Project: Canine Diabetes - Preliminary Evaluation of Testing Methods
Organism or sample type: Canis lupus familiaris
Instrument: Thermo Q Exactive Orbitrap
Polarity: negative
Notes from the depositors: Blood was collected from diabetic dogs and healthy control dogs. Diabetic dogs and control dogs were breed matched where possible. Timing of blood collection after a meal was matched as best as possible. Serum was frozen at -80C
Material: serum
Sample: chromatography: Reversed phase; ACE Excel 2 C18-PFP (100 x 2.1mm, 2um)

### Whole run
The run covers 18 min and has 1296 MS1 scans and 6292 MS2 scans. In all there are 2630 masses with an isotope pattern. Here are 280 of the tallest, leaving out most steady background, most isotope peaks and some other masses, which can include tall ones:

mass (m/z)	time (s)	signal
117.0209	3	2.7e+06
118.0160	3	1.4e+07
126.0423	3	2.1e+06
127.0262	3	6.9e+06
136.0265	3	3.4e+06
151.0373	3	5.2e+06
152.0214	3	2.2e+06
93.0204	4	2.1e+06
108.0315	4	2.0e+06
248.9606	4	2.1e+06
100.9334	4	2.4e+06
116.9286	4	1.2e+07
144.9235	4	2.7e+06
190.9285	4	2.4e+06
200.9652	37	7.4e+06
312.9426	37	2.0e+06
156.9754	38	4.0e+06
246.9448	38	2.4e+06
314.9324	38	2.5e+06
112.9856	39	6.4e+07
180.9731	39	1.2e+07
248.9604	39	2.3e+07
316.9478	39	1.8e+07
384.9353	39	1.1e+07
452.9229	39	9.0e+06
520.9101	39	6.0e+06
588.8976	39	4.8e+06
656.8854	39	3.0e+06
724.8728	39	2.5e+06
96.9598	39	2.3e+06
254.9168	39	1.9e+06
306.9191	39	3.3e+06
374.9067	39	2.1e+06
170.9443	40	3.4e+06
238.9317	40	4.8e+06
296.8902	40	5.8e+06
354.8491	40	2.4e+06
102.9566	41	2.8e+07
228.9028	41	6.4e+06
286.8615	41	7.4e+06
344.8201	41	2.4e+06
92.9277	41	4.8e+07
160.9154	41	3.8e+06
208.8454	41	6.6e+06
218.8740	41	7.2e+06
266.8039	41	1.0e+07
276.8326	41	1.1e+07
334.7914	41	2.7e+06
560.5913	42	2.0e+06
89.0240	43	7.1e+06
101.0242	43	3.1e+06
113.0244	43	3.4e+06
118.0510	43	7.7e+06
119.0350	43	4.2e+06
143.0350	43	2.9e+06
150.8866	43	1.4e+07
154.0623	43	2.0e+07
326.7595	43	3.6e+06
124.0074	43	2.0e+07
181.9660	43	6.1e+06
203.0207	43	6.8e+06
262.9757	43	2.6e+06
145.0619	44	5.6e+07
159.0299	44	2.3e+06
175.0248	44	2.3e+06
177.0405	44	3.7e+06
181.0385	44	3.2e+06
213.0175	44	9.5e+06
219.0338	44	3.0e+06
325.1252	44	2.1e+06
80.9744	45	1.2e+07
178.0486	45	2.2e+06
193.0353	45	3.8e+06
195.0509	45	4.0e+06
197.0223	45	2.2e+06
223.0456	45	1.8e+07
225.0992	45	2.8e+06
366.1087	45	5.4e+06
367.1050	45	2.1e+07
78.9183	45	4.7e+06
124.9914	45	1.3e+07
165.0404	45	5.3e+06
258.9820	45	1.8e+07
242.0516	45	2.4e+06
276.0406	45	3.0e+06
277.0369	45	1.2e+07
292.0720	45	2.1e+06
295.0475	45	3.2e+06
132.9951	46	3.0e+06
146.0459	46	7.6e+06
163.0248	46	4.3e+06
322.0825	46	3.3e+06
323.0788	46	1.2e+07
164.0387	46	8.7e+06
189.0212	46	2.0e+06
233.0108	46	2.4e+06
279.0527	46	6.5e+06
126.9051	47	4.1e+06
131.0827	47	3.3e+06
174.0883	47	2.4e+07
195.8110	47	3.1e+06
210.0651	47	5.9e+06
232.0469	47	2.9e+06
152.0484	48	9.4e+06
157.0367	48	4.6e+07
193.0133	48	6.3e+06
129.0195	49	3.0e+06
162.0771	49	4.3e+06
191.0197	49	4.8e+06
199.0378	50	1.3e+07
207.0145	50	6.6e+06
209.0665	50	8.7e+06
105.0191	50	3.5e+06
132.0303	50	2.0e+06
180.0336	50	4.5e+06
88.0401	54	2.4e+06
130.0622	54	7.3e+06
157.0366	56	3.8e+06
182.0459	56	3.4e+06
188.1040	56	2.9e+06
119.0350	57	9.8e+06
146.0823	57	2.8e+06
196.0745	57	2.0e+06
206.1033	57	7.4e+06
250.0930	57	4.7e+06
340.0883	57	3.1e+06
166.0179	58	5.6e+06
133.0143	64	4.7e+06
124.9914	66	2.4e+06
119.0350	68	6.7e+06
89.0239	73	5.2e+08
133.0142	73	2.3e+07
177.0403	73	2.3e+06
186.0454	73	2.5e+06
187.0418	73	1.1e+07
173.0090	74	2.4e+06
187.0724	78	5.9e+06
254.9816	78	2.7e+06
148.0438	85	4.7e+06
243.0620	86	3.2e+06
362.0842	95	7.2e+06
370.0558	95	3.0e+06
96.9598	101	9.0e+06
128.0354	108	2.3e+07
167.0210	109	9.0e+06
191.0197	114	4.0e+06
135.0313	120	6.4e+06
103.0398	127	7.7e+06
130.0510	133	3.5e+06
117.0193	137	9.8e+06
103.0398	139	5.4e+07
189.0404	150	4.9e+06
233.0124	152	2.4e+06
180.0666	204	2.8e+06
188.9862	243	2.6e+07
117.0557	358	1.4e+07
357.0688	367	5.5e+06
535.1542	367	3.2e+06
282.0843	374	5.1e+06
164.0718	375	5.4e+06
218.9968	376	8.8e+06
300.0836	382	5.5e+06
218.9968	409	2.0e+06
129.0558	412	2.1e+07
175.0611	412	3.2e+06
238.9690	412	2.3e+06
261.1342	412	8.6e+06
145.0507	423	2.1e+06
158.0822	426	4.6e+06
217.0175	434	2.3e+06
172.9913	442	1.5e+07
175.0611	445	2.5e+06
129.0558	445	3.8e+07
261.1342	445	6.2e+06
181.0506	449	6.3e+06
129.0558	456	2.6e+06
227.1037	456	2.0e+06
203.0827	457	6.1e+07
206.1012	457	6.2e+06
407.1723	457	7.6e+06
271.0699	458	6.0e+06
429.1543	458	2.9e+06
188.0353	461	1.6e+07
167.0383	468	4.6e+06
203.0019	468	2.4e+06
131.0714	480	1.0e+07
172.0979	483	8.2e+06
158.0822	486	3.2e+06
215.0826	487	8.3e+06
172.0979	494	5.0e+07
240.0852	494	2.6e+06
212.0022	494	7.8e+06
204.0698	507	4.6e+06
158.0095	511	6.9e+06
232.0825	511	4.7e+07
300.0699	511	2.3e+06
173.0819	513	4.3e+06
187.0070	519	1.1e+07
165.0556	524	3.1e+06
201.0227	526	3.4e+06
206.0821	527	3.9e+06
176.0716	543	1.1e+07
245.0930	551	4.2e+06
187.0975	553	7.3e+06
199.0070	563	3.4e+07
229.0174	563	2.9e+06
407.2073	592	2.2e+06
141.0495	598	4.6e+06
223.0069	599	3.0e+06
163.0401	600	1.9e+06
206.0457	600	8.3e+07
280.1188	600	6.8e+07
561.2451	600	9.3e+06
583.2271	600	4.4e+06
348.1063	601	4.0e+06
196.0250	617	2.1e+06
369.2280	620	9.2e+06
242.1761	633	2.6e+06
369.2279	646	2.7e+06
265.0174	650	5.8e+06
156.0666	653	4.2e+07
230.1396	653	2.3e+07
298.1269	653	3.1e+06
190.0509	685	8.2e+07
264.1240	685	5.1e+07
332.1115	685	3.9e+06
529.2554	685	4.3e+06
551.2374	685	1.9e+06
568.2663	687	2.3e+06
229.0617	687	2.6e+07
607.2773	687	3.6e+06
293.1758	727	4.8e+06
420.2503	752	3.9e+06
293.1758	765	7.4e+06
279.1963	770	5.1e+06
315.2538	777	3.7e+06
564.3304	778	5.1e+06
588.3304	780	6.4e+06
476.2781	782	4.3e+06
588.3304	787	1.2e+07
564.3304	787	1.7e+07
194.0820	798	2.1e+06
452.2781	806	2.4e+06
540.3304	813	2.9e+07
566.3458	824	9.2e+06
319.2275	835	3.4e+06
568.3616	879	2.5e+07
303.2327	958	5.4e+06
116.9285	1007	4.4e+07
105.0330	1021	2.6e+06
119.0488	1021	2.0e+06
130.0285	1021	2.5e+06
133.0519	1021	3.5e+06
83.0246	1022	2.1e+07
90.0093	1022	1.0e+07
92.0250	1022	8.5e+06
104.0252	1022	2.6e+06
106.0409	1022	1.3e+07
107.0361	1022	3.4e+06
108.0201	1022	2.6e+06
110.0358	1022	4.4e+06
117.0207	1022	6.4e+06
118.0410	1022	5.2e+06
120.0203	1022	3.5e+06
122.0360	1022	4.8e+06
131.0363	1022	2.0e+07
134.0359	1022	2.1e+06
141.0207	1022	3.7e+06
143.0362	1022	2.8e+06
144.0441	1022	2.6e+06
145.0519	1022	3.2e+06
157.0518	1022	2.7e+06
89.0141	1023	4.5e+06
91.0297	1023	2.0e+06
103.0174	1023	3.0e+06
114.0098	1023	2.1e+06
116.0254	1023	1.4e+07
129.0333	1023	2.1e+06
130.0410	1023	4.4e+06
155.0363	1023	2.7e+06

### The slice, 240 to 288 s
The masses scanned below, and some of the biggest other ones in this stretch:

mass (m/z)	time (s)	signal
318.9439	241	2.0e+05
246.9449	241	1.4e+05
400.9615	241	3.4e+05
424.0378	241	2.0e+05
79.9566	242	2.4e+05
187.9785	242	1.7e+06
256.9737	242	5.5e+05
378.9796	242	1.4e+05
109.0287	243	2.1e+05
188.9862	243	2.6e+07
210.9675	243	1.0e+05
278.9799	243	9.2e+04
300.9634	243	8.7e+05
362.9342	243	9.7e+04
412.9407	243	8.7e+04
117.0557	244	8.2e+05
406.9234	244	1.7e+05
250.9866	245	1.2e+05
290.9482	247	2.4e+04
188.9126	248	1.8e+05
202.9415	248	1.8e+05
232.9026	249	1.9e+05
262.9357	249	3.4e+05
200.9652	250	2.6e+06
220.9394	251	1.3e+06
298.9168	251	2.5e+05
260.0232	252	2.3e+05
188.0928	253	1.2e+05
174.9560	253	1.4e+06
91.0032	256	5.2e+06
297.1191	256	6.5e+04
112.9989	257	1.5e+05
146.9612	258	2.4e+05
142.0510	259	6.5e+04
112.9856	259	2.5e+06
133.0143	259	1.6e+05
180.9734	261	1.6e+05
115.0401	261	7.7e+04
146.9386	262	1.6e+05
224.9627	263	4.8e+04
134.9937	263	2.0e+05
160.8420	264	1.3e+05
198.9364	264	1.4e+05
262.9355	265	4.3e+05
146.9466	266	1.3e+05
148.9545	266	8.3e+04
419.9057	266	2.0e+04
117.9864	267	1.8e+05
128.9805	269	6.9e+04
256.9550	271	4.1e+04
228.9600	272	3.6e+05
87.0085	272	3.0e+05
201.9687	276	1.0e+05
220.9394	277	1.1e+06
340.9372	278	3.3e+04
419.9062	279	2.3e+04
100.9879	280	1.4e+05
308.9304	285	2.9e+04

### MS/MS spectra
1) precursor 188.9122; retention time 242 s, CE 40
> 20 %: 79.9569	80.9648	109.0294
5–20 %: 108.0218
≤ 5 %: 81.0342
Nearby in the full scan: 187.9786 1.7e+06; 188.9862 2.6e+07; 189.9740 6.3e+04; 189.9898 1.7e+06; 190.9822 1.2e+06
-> Reads as inorganic or metal-containing ion. This scan alone may not settle the call. Estimated probability 0.59. The spectrum may be mixed.

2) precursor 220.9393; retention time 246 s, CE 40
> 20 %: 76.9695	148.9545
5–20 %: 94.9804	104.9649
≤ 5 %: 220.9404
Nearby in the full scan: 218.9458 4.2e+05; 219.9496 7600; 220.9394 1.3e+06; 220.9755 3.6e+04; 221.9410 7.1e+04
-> Reads as inorganic or metal-containing ion. Estimated probability 0.80.

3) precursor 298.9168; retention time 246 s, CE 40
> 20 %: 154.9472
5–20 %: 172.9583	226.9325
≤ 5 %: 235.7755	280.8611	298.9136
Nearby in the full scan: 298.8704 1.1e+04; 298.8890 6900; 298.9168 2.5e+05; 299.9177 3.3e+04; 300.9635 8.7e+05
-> Reads as inorganic or metal-containing ion. Estimated probability 0.80.

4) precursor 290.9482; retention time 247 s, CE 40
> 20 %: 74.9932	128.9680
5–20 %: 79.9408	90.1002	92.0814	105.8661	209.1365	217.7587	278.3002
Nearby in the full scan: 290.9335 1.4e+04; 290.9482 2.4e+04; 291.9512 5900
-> Reads as inorganic or metal-containing ion. This scan alone may not settle the call. Estimated probability 0.78.

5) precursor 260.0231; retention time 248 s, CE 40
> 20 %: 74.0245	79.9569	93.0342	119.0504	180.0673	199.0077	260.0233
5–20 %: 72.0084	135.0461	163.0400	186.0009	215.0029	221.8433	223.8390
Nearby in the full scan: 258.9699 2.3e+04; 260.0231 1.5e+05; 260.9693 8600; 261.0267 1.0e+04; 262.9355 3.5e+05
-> [M-H]- of C9H11NO6S, probably tyrosine O-sulfate, NC(Cc1ccc(OS(=O)(=O)O)cc1)C(=O)O. Estimated probability 0.78. Class: Carboxylic acids and derivatives.
Chance of each structure for C9H11NO6S [M-H]-:
tyrosine O-sulfate, NC(Cc1ccc(OS(=O)(=O)O)cc1)C(=O)O 78%
other 22%
Peak formulas, by exact mass:
72.0084 C2H2NO2- (loss of C7H8O4S)
74.0245 C2H4NO2- glycinate
93.0342 C6H5O- (loss of C3H5NO5S)
119.0504 C8H7O- (loss of CH3NO5S)
135.0461 C8H7O2- (loss of CH3NO4S)
163.0400 C9H7O3- (loss of H3NO3S)
180.0673 C9H10NO3- (*Oc1ccc(CC(N)C(=O)O)cc1)
199.0077 C8H7O4S- (loss of CH3NO2)
215.0029 C8H7O5S- (loss of CH3NO)
260.0233 precursor

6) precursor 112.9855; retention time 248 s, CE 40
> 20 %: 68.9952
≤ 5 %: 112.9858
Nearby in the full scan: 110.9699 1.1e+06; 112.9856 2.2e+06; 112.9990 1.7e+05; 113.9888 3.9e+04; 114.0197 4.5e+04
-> [M-H]- of C2HF3O2, probably Trifluoroacetic acid, O=C(O)C(F)(F)F. Estimated probability 0.77. Class: Carboxylic acids and derivatives. This scan alone may not settle the call.
Chance of each structure for C2HF3O2 [M-H]-:
Trifluoroacetic acid, O=C(O)C(F)(F)F 77%
other 23%
Peak formulas, by exact mass:
68.9952 CF3- (loss of CO2)
112.9858 precursor

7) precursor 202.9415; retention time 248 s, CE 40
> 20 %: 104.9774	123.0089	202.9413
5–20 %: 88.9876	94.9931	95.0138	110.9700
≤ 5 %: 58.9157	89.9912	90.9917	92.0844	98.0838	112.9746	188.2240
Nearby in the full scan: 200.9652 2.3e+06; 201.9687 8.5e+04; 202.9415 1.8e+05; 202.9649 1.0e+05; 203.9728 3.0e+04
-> Reads as inorganic or metal-containing ion. This scan alone may not settle the call. Estimated probability 0.78.

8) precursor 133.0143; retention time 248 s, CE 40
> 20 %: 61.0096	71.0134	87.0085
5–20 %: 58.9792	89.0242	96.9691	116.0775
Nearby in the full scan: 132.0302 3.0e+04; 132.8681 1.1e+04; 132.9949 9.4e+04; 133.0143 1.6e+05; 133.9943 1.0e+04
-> The ion is C4H5O5-. Estimated probability 1.00.
Peak formulas, by exact mass:
71.0134 C3H3O2- (loss of CH2O3)
87.0085 C3H3O3- (loss of CH2O2)
89.0242 C3H5O3- (loss of CO2)

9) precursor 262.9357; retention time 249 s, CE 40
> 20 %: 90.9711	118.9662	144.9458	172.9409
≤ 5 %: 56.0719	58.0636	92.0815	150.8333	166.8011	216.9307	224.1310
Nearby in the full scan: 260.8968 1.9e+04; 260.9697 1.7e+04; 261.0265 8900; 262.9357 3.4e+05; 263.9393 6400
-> Reads as inorganic or metal-containing ion. Estimated probability 0.80.

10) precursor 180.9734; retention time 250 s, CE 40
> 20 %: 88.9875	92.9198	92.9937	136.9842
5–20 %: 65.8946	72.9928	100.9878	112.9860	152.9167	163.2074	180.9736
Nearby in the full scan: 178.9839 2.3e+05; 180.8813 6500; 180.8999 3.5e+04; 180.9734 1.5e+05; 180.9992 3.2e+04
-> Reads as inorganic or metal-containing ion. Estimated probability 0.80.

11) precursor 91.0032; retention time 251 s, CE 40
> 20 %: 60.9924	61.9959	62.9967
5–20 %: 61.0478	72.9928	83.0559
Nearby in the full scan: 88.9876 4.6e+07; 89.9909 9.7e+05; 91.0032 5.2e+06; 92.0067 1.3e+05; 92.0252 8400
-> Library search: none. Formula: undetermined. Precursor loses H2O to 72.9928, CH2O to 60.9924.

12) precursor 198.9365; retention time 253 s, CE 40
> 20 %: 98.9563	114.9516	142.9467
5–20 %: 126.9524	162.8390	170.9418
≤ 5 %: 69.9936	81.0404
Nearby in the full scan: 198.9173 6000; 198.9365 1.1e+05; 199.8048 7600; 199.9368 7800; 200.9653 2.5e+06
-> Reads as inorganic or metal-containing ion. Estimated probability 0.80.

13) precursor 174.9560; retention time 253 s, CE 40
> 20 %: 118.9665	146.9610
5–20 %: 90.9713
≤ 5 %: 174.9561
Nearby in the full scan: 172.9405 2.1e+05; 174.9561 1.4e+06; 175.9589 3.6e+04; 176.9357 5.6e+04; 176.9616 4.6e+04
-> Reads as calcium adduct ion (CaC3H3O6-). Estimated probability 0.89.

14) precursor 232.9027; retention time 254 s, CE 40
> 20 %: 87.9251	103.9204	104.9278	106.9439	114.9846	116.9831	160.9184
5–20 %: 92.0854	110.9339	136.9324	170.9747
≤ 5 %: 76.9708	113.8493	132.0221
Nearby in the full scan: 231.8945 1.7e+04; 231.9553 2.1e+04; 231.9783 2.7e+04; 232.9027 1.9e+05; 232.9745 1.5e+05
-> Reads as inorganic or metal-containing ion. Estimated probability 0.80.

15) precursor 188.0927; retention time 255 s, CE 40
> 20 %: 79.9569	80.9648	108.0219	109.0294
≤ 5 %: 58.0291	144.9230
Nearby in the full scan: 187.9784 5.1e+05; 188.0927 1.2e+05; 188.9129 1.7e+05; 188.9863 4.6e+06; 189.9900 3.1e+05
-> C8H14NO4-; most likely C8H15NO4 as [M-H]-. No structure assigned. Estimated probability 0.75. The spectrum may be mixed.
Peak formulas, by exact mass:
108.0219 C6H4O2-•
109.0294 C6H5O2-

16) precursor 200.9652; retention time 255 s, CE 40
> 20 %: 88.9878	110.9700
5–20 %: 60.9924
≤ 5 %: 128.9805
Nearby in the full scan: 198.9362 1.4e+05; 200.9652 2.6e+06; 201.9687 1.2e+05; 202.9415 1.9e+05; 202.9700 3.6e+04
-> Reads as inorganic or metal-containing ion. Estimated probability 0.80.

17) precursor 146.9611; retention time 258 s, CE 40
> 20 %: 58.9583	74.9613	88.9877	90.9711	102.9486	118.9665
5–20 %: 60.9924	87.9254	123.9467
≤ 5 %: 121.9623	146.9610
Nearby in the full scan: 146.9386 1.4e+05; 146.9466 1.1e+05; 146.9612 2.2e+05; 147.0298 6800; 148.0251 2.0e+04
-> Reads as inorganic or metal-containing ion. Estimated probability 0.80. The spectrum may be mixed.

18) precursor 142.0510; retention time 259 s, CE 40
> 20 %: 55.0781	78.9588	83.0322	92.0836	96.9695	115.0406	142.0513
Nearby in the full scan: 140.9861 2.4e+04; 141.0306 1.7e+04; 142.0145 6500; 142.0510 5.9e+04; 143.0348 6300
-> The ion is C6H8NO3-. This scan alone may not settle the call. Much of the strong signal is not assigned to this ion.

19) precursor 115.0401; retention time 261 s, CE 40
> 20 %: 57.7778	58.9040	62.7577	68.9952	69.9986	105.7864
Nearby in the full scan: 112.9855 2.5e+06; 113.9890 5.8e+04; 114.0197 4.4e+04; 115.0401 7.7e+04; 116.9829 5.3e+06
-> Tentative composition C5H7O3-. Much of the strong signal is not assigned to this ion.

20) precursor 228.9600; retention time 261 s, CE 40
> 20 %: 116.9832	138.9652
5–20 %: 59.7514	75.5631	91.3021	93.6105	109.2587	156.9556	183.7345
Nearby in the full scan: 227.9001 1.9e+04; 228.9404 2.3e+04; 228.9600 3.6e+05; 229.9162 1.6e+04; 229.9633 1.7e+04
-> Reads as inorganic or metal-containing ion. Estimated probability 0.80.

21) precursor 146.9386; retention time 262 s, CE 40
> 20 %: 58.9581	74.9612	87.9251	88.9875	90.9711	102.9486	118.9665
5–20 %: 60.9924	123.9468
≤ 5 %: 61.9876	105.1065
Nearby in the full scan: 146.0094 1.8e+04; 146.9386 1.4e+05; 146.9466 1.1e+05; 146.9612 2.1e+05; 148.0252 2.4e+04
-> Reads as inorganic or metal-containing ion. Estimated probability 0.80. The spectrum may be mixed.

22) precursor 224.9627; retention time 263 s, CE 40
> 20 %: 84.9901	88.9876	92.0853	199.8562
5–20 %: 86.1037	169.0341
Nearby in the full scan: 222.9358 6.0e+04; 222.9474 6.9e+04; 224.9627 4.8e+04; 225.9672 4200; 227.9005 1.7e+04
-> Tentative composition C6H6ClO5S-. This ion alone may not settle the call. Much of the strong signal is not assigned to this ion.

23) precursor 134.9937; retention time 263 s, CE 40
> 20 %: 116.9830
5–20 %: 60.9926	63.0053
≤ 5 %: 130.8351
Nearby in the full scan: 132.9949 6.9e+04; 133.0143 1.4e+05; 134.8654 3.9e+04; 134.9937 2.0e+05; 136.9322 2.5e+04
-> Tentative composition C3H3O6-. Estimated probability 0.51.
Peak formulas, by exact mass:
60.9926 CHO3- (loss of C2H2O3)
116.9830 C3HO5- (loss of H2O)

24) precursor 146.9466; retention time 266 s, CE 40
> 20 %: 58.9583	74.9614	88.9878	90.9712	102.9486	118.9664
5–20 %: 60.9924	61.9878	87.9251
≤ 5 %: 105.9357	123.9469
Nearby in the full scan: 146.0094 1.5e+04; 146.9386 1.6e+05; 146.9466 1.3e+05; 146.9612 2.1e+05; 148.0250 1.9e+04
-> Reads as inorganic or metal-containing ion. Estimated probability 0.80. The spectrum may be mixed.

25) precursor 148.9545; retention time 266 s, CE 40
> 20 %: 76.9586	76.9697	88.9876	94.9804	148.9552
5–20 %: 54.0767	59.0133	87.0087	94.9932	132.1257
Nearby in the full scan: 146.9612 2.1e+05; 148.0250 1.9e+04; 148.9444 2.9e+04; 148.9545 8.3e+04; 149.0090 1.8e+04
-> Reads as inorganic or metal-containing ion. Estimated probability 0.80.

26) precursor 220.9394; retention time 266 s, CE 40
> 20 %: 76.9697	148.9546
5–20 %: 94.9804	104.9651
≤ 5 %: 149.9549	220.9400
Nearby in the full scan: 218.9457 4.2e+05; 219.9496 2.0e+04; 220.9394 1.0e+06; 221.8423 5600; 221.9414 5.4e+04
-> Reads as inorganic or metal-containing ion. Estimated probability 0.80.

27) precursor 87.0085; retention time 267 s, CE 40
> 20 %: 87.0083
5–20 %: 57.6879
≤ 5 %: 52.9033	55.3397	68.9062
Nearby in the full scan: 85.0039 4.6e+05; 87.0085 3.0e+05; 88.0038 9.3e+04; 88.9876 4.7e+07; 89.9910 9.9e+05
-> The ion is C3H3O3-. This scan alone may not settle the call.

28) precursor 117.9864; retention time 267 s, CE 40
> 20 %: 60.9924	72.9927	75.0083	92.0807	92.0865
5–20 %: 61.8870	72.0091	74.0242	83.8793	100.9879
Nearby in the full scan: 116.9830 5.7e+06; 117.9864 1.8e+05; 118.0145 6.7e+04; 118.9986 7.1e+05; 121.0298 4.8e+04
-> The ion is C3HO5-. The selected precursor is its M+1 isotope peak. Estimated probability 0.94.

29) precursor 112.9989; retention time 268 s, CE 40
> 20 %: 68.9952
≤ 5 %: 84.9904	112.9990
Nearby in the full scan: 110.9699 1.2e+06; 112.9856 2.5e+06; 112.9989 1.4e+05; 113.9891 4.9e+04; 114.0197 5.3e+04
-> Tentative composition C3HN2O3-. This scan alone may not settle the call. Much of the strong signal is not assigned to this ion. The spectrum may be mixed.

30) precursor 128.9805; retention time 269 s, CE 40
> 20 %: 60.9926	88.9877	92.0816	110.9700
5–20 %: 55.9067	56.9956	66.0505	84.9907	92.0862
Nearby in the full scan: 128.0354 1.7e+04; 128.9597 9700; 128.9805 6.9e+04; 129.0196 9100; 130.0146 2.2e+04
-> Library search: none. Formula: undetermined. Precursor loses H2O to 110.9700, CO2 to 84.9907.

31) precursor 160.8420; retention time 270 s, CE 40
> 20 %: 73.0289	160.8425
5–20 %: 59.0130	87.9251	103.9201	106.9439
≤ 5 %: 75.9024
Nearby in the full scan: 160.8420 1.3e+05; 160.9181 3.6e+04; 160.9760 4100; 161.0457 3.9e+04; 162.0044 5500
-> Reads as inorganic or metal-containing ion. This scan alone may not settle the call. Estimated probability 0.78.

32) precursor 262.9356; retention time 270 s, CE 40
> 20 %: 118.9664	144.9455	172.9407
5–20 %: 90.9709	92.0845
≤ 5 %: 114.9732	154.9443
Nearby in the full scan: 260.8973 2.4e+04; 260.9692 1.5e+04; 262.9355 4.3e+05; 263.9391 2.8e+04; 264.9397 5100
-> Reads as inorganic or metal-containing ion. Estimated probability 0.80.

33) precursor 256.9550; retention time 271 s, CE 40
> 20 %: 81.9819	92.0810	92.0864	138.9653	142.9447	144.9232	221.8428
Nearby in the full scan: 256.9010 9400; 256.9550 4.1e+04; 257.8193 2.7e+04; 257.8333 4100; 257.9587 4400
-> Reads as inorganic or metal-containing ion. Estimated probability 0.80.

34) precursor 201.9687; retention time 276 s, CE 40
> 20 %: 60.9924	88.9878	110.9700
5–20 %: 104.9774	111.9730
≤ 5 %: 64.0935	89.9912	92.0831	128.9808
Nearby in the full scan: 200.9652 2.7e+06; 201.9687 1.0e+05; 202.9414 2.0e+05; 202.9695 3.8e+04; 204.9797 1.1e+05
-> Reads as inorganic or metal-containing ion. Estimated probability 0.80.

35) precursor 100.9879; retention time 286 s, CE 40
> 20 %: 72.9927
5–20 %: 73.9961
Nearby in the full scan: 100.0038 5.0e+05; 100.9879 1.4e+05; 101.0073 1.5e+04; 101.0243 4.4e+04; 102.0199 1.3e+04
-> C3HO4-; most likely C3H2O4 as [M-H]-. No structure assigned. Estimated probability 0.93.
Chance of each structure:
4-hydroxyoxetane-2,3-dione, O=C1OC(O)C1=O as [M-H]- 13%
2,3-Dioxopropanoic acid, O=CC(=O)C(=O)O as [M-H]- 9%
2,5,6-trioxatricyclo[2.1.1.01,4]hexan-3-ol, OC1OC23OC12O3 as [M-H]- 6%
formyl 2-oxoacetate, O=COC(=O)C=O as [M-H]- 4%
Tartronic acid, O=C(O)C(O)C(=O)O as [M-H-H2O]- 3%
other 65%
Peak formulas, by exact mass:
72.9927 C2HO3- (loss of CO)

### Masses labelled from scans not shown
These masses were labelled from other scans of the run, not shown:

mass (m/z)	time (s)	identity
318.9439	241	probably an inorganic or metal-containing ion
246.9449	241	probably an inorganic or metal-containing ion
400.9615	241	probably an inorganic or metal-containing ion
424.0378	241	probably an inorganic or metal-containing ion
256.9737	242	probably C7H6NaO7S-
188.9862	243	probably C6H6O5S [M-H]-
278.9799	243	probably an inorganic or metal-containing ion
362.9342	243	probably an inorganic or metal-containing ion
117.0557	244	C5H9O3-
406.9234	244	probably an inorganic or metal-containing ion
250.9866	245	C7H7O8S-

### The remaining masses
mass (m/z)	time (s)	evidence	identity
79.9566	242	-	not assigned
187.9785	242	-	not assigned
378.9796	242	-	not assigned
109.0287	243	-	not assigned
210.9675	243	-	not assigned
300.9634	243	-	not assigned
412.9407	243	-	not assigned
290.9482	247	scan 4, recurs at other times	probably an inorganic or metal-containing ion (perhaps background, or a peak's tail)
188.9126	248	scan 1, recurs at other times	probably an inorganic or metal-containing ion (perhaps background, or a peak's tail)
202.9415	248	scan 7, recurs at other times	probably an inorganic or metal-containing ion (perhaps background, or a peak's tail)
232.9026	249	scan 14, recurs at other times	probably an inorganic or metal-containing ion (perhaps background, or a peak's tail)
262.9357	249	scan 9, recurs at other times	probably an inorganic or metal-containing ion (perhaps background, or a peak's tail)
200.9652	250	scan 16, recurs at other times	probably an inorganic or metal-containing ion (perhaps background, or a peak's tail)
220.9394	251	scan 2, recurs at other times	probably an inorganic or metal-containing ion (perhaps background, or a peak's tail)
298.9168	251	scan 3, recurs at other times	probably an inorganic or metal-containing ion (perhaps background, or a peak's tail)
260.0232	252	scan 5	likely tyrosine O-sulfate, C9H11NO6S [M-H]-
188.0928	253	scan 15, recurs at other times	probably C8H15NO4 [M-H]- (the spectrum may be mixed) (perhaps background, or a peak's tail)
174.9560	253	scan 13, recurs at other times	probably a calcium adduct ion (perhaps background, or a peak's tail)
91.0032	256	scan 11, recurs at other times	not assigned (perhaps background, or a peak's tail)
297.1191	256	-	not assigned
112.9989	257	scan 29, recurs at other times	tentatively C3HN2O3- (the spectrum may be mixed) (perhaps background, or a peak's tail)
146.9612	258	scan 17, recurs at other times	probably an inorganic or metal-containing ion (perhaps background, or a peak's tail)
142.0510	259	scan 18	probably C6H8NO3- (the spectrum may be mixed)
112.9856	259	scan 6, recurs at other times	likely Trifluoroacetic acid, C2HF3O2 [M-H]-, usually a lab contaminant (perhaps background, or a peak's tail)
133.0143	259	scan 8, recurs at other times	C4H5O5- (perhaps background, or a peak's tail)
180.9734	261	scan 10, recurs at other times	probably an inorganic or metal-containing ion (perhaps background, or a peak's tail)
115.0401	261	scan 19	tentatively C5H7O3- (the spectrum may be mixed)
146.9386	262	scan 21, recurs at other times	probably an inorganic or metal-containing ion (perhaps background, or a peak's tail)
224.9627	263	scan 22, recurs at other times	tentatively C6H6ClO5S- (the spectrum may be mixed) (perhaps background, or a peak's tail)
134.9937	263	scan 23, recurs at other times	tentatively C3H3O6- (perhaps background, or a peak's tail)
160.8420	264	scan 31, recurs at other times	probably an inorganic or metal-containing ion (perhaps background, or a peak's tail)
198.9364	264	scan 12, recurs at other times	probably an inorganic or metal-containing ion (perhaps background, or a peak's tail)
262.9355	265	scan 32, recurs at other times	probably an inorganic or metal-containing ion (perhaps background, or a peak's tail)
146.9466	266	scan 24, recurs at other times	probably an inorganic or metal-containing ion (perhaps background, or a peak's tail)
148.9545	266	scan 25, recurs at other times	probably an inorganic or metal-containing ion (perhaps background, or a peak's tail)
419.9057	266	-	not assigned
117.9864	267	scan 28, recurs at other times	perhaps an isotope peak of C3HO5- (perhaps background, or a peak's tail)
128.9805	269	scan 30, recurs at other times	not assigned (perhaps background, or a peak's tail)
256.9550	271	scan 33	probably an inorganic or metal-containing ion
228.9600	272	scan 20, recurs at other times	probably an inorganic or metal-containing ion (perhaps background, or a peak's tail)
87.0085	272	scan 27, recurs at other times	probably C3H3O3- (perhaps background, or a peak's tail)
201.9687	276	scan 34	probably an inorganic or metal-containing ion
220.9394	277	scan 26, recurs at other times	probably an inorganic or metal-containing ion (perhaps background, or a peak's tail)
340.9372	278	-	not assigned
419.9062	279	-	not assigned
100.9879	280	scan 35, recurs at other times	probably C3H2O4 [M-H]- (perhaps background, or a peak's tail)
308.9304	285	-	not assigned